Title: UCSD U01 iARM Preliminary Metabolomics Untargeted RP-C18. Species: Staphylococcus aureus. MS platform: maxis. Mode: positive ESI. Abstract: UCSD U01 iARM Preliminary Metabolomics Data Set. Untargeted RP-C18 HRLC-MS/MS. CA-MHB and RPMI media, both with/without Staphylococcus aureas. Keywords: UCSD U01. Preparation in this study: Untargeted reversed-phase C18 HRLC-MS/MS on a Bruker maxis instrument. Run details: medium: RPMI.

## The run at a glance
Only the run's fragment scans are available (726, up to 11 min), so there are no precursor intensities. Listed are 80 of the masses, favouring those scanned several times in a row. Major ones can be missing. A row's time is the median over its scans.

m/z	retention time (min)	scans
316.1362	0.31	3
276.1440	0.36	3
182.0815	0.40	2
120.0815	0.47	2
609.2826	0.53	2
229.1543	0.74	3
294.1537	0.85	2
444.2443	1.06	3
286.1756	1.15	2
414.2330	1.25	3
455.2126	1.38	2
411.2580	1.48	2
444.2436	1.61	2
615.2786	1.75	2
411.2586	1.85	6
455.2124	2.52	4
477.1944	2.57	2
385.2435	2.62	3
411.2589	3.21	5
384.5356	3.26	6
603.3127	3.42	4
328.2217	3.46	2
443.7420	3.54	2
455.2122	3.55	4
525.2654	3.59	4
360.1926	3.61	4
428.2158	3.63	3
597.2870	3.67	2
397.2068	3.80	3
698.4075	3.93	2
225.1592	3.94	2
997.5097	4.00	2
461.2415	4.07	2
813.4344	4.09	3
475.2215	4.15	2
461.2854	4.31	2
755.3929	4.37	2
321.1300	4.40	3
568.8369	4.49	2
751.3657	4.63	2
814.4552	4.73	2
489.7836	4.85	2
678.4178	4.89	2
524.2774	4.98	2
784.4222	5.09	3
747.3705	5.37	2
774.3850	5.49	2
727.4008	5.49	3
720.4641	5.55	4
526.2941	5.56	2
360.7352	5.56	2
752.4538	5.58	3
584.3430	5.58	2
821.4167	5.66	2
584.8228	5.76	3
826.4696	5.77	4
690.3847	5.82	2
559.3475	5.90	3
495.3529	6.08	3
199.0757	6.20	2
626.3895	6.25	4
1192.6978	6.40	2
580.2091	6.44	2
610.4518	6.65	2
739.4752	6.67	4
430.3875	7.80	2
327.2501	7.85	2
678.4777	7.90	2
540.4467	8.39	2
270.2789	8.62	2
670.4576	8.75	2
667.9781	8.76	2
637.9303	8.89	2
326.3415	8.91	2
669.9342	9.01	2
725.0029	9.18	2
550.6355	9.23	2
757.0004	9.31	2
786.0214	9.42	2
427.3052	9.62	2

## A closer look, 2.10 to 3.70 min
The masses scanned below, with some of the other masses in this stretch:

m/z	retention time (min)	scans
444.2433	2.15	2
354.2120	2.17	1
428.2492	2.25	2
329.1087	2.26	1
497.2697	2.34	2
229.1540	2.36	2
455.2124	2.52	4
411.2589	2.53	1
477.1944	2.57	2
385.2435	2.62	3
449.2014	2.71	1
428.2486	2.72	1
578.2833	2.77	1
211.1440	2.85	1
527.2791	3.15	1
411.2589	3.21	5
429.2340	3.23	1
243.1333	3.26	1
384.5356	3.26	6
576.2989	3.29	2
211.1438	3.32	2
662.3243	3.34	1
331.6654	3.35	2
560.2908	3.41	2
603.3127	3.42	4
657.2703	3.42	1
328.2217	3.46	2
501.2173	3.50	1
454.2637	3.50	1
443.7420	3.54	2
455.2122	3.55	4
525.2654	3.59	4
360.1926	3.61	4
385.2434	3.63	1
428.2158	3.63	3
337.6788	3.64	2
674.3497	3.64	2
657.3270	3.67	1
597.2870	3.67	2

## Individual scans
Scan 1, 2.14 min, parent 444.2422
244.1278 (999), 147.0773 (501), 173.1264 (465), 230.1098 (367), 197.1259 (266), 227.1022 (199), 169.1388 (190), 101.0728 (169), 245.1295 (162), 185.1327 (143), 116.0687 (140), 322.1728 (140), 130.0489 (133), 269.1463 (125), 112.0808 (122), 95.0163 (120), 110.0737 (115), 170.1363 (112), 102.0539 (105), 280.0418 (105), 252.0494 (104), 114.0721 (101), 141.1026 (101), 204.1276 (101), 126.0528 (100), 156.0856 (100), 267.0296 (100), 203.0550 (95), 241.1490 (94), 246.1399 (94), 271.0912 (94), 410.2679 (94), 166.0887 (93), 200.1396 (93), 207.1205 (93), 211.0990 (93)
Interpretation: By mass alone: 102.0539 C4H8NO2+, 101.0728 C4H9N2O+.

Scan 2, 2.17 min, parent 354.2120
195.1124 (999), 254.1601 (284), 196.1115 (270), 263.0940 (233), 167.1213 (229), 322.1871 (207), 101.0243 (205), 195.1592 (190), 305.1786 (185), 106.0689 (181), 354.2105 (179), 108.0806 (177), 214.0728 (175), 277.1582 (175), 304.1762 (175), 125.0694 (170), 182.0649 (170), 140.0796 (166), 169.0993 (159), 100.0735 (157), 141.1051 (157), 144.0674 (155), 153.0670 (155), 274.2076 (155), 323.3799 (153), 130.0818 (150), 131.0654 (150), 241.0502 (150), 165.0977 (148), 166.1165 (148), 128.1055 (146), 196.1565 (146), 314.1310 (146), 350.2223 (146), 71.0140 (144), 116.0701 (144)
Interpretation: Mass differences fit CH4O to 322.1871. By mass alone: 116.0701 C5H10NO2+, 71.0140 C3H3O2+.

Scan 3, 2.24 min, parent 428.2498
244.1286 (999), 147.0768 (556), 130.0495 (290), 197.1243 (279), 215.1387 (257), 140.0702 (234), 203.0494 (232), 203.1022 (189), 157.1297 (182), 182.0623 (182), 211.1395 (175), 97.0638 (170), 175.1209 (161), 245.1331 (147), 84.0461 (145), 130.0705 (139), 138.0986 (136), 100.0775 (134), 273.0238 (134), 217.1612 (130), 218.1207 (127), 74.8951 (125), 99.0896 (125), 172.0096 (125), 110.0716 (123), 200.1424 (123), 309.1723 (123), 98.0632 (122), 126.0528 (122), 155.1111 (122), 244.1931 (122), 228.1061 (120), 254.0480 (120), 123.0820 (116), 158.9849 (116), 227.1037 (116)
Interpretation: Tentative composition C19H34N5O6+. This spectrum alone may not be enough to confirm it.
Peak formulas, by exact mass:
- 84.0461 = C4H6NO+
- 100.0775 = C5H10NO+
- 110.0716 = C5H8N3+
- 123.0820 = C8H11O+
- 130.0495 = C5H8NO3+
- 140.0702 = C7H10NO2+
- 147.0768 = C5H11N2O3+
- 182.0623 = C12H8NO+
- 197.1243 = C5H17N4O4+
- 203.1022 = C8H15N2O4+
- 211.1395 = C6H19N4O4+
- 215.1387 = C10H19N2O3+
- 217.1612 = C15H21O+
- 218.1207 = C13H16NO2+
- 227.1037 = C10H15N2O4+
- 244.1931 = C13H26NO3+ (loss of C6H8N4O3)

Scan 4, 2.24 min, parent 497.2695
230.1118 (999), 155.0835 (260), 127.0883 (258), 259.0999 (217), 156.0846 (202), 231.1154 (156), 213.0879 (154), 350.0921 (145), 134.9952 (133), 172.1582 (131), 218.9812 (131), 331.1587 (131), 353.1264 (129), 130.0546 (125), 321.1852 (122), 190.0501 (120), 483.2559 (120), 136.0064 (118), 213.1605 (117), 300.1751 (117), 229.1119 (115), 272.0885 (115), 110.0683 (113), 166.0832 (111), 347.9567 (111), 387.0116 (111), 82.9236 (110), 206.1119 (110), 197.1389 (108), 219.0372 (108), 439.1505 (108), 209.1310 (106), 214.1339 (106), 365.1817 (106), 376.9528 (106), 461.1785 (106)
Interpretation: [M+H]+ of C22H36N6O7; a weak lead is CCC(C)C(NC(=O)C1CCCN1C(=O)CN)C(=O)N1CCCC1C(=O)NC(CC(N)=O)C(=O)O or something close to it. This scan alone may not settle the call.
Peak formulas, by exact mass:
- 127.0883 = C6H11N2O+
- 155.0835 = C7H11N2O2+
- 166.0832 = C4H12N3O4+
- 190.0501 = C10H8NO3+
- 197.1389 = C9H17N4O+
- 213.1605 = C11H21N2O2+
- 214.1339 = C13H16N3+
- 219.0372 = C5H7N4O6+
- 229.1119 = C12H13N4O+
- 272.0885 = C10H14N3O6+
- 483.2559 = C21H35N6O7+ (loss of CH2)
Ranked candidates for C22H36N6O7 [M+H]+:
- CCC(C)C(NC(=O)C1CCCN1C(=O)CN)C(=O)N1CCCC1C(=O)NC(CC(N)=O)C(=O)O, p=27%
- CC(C)CC(NC(=O)C1CCCN1C(=O)CN)C(=O)N1CCCC1C(=O)NC(CC(N)=O)C(=O)O (in silico), p=8%
- something else, p=65%

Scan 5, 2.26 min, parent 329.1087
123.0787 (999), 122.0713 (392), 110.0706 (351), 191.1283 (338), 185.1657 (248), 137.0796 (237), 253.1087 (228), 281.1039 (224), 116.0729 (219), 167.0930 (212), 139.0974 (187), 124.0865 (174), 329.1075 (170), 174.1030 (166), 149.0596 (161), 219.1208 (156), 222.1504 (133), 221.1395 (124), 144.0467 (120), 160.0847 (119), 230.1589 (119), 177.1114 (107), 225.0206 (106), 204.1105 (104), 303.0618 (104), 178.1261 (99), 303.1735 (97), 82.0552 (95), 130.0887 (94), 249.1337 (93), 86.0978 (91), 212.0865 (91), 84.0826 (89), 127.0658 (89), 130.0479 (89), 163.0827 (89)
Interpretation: Mass differences fit CH4S to 281.1039. By mass alone: 116.0729 C5H10NO2+, 86.0978 C5H12N+, 84.0826 C5H10N+. Candidate ion formulas, none certain: C12H17N4O7+ 0.13.

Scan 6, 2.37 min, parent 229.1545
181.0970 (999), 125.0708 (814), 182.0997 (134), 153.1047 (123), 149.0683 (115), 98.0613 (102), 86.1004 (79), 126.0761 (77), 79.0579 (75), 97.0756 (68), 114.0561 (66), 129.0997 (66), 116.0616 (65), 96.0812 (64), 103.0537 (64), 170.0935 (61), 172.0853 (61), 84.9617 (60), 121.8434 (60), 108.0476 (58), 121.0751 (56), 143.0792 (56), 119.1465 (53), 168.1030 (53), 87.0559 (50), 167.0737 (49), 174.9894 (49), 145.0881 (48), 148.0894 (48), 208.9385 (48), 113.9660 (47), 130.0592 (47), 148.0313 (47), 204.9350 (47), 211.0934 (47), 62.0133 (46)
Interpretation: Tentative composition C11H21N2O3+. This spectrum alone may not be enough to confirm it.
Peak formulas, by exact mass:
- 87.0559 = C3H7N2O+ (loss of C8H14O2)
- 96.0812 = C6H10N+ (loss of C5H11NO3)
- 97.0756 = C5H9N2+ (loss of C6H12O3)
- 98.0613 = C5H8NO+ (loss of C6H13NO2)
- 103.0537 = C8H7+
- 114.0561 = C5H8NO2+ (loss of C6H13NO)
- 121.0751 = C7H9N2+
- 125.0708 = C6H9N2O+ (loss of C5H12O2)
- 145.0881 = C7H13O3+ (loss of C4H8N2)
- 168.1030 = C9H14NO2+ (loss of C2H7NO)
- 181.0970 = C9H13N2O2+

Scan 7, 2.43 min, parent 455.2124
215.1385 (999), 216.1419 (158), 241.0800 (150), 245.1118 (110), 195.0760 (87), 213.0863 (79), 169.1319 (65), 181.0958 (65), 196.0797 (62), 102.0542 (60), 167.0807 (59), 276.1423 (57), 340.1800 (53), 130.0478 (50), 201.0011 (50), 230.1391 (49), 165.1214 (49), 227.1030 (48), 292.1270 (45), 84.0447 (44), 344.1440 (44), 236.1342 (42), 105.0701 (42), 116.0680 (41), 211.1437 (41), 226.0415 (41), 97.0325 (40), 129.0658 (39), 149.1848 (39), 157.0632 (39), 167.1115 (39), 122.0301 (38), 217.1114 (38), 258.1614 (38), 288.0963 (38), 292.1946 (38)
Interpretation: Ion C20H31N4O8+, likely [M+H]+ of C20H30N4O8; structure open. This scan alone may not settle the call.
Peak formulas, by exact mass:
- 84.0447 = C4H6NO+
- 105.0701 = C8H9+
- 167.0807 = C8H11N2O2+
- 195.0760 = C9H11N2O3+
- 211.1437 = C11H19N2O2+
- 213.0863 = C9H13N2O4+
- 215.1385 = C10H19N2O3+
- 227.1030 = C10H15N2O4+
- 230.1391 = C11H20NO4+
- 340.1800 = C17H26NO6+ (loss of C3H5N3O2)
- 344.1440 = C14H22N3O7+ (loss of C6H9NO)
Ranked candidates for C20H30N4O8 [M+H]+:
- CC(C)C(NC(=O)C1CCCN1C(=O)C(CCC(=O)O)NC(=O)C1CCC(=O)N1)C(=O)O (in silico), p=13%
- something else, p=87%

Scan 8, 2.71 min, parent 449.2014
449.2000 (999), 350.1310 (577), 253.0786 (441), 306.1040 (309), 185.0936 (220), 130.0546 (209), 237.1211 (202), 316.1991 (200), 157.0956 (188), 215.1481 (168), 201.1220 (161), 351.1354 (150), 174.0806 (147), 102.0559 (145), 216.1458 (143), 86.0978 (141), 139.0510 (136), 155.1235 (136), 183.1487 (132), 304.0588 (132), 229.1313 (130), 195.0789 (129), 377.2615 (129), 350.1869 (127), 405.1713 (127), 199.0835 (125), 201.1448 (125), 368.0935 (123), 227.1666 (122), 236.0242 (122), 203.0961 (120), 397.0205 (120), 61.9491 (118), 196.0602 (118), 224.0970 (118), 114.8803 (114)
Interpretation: Tentative composition C19H30N4NaO7+. Another ion of the same compound would help confirm this.
Peak formulas, by exact mass:
- 86.0978 = C5H12N+
- 102.0559 = C4H8NO2+
- 157.0956 = C5H14N2NaO2+
- 215.1481 = C7H20N4NaO2+
- 216.1458 = C11H19N3Na+
- 227.1666 = C13H23O3+
- 306.1040 = C12H17N3NaO5+ (loss of C7H13NO2)
- 316.1991 = C16H27N3NaO2+ (loss of C3H3NO5)
- 350.1310 = C14H21N3NaO6+ (loss of C5H9NO)
- 405.1713 = C17H26N4NaO6+ (loss of C2H4O)
- 449.2000 = C19H30N4NaO7+ precursor

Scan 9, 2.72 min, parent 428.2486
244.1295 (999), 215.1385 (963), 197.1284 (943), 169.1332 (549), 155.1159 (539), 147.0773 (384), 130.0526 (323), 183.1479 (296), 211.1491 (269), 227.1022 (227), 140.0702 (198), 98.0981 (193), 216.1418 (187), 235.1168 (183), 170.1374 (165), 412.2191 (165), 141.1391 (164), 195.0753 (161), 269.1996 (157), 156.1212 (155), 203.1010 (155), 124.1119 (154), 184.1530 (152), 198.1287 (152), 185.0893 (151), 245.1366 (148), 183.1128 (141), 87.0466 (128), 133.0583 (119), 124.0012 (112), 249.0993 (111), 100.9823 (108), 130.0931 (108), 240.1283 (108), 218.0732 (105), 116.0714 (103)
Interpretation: By mass alone: 141.1391 C8H17N2+, 116.0714 C5H10NO2+, 98.0981 C6H12N+.

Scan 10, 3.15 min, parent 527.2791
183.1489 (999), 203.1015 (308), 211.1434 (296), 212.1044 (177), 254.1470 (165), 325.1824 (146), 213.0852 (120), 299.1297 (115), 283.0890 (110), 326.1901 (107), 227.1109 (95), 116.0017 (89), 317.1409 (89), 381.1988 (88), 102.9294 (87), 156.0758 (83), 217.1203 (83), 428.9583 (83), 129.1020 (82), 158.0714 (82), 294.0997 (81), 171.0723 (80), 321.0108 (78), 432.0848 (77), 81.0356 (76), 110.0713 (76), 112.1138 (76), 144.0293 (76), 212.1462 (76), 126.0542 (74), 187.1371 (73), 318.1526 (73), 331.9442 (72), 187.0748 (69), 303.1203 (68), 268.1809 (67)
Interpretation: By mass alone: 112.1138 C7H14N+, 81.0356 C5H5O+.

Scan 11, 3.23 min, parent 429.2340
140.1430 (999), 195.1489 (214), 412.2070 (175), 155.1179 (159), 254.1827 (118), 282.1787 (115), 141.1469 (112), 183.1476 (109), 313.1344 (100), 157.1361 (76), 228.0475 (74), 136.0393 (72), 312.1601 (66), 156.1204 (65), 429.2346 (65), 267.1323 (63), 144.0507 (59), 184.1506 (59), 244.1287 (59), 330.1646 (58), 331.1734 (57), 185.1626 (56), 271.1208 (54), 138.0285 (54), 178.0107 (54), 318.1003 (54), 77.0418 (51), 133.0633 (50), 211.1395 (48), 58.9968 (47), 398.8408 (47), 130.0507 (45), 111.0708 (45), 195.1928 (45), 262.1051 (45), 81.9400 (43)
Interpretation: Mass differences fit NH3 to 412.2070. By mass alone: 140.1430 C9H18N+, 138.0285 C5H4N3O2+.

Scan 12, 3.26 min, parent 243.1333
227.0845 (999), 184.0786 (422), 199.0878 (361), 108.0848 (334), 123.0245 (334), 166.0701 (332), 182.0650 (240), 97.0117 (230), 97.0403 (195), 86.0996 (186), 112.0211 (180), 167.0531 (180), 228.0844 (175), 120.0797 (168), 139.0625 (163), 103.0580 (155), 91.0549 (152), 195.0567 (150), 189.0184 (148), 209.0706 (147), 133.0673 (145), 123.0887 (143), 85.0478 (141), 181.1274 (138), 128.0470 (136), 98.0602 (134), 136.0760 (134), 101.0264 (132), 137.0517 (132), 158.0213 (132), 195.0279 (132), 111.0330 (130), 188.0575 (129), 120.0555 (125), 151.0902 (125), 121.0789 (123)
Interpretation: Tentative composition C11H19N2O4+. Much of the strong signal is not assigned to this ion.

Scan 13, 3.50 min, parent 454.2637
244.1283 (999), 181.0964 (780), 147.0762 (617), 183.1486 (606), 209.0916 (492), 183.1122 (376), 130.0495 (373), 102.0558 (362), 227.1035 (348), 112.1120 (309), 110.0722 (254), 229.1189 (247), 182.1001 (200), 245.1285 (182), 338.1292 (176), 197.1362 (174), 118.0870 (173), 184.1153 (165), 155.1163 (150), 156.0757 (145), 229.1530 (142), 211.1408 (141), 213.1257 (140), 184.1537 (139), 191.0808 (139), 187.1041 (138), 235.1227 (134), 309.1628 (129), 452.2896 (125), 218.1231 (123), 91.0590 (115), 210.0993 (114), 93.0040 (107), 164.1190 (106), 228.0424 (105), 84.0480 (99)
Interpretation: By mass alone: 118.0870 C5H12NO2+, 112.1120 C7H14N+, 102.0558 C4H8NO2+.

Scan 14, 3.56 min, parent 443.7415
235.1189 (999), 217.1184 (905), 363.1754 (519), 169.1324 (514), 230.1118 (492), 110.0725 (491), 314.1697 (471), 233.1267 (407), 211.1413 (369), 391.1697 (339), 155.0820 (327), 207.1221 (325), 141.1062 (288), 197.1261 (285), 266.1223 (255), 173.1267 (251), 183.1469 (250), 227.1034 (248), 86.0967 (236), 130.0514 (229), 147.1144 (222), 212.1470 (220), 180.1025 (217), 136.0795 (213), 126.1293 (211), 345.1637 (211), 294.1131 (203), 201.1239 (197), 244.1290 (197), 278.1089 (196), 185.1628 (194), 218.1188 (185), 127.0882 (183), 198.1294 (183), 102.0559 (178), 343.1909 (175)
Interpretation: By mass alone: 126.1293 C8H16N+, 102.0559 C4H8NO2+, 86.0967 C5H12N+. Commonly read as 86.0967 (leucine or isoleucine immonium), though other structures fit.

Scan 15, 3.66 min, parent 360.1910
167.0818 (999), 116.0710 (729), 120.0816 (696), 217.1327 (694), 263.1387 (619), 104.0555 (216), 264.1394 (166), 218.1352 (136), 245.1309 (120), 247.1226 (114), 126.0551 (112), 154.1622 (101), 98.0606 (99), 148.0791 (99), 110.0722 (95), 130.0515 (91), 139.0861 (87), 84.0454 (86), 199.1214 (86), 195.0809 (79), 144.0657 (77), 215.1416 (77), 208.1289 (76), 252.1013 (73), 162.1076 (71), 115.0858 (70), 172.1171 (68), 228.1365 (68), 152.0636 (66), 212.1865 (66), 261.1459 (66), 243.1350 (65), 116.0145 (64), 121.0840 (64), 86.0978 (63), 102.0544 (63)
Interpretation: By mass alone: 120.0816 C8H10N+, 116.0710 C5H10NO2+, 115.0858 C5H11N2O+, 102.0544 C4H8NO2+, 86.0978 C5H12N+, 84.0454 C4H6NO+. Commonly read as 120.0816 (phenylalanine immonium), though other structures fit. Candidate ion formulas, none certain: C19H26N3O4+ 0.29.

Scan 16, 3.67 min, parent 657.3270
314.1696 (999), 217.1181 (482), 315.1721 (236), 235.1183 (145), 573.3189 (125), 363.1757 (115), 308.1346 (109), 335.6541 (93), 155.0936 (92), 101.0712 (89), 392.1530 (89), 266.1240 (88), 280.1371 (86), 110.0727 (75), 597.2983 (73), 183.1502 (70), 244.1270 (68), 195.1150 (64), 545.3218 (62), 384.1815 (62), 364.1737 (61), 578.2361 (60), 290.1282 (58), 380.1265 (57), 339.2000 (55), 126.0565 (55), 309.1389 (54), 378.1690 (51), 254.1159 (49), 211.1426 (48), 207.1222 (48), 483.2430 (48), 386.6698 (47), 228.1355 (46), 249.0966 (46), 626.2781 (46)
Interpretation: Tentative composition C32H45N6O9+. Another ion of the same compound would help confirm this.
Peak formulas, by exact mass:
- 101.0712 = C4H9N2O+
- 110.0727 = C5H8N3+
- 126.0565 = C6H8NO2+
- 155.0936 = C6H11N4O+
- 183.1502 = C10H19N2O+
- 195.1150 = C10H15N2O2+
- 228.1355 = C10H18N3O3+
- 244.1270 = C5H18N5O6+
- 380.1265 = C20H18N3O5+
- 392.1530 = C23H22NO5+
- 626.2781 = C31H40N5O9+ (loss of CH5N)

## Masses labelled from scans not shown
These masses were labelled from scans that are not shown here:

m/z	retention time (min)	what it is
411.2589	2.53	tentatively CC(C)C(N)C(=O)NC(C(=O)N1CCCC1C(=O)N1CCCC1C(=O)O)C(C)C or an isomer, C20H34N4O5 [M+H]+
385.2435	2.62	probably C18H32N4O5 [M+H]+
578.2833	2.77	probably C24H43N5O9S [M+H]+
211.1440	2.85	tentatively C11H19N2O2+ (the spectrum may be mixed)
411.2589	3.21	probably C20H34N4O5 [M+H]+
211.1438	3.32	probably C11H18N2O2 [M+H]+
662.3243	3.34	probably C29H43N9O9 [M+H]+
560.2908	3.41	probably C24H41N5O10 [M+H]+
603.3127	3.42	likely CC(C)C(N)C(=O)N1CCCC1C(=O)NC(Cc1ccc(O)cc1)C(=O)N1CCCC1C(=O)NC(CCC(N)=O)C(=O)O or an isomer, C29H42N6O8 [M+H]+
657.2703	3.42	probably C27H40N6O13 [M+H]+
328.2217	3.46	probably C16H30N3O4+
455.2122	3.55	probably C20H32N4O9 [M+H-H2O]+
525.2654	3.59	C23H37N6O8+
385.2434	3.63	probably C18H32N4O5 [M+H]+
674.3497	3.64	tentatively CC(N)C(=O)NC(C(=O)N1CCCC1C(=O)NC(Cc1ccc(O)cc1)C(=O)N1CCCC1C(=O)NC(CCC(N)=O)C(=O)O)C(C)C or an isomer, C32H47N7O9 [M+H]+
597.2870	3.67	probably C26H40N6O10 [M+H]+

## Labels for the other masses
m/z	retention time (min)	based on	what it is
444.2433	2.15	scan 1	unknown
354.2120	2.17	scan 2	unknown
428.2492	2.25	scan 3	tentatively C19H34N5O6+
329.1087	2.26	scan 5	unknown
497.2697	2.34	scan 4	tentatively CCC(C)C(NC(=O)C1CCCN1C(=O)CN)C(=O)N1CCCC1C(=O)NC(CC(N)=O)C(=O)O or an isomer, C22H36N6O7 [M+H]+
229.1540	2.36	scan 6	tentatively C11H21N2O3+
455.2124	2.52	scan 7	probably C20H30N4O8 [M+H]+
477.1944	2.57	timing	probably [M+Na]+ of the molecule that gives 455.2124 (C20H30N4O8)
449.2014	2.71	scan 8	tentatively C19H30N4NaO7+
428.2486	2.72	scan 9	unknown
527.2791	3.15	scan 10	unknown
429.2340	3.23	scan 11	unknown
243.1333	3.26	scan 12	tentatively C11H19N2O4+ (the spectrum may be mixed)
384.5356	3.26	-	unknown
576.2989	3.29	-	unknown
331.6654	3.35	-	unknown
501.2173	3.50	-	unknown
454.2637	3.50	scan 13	unknown
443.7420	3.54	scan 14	unknown
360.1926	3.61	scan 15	unknown
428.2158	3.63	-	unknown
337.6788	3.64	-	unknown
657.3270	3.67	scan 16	tentatively C32H45N6O9+

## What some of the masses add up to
- At 2.52 min, 2 masses probably come from one molecule, C20H30N4O8: 455.2124 [M+H]+ and 477.1944 [M+Na]+.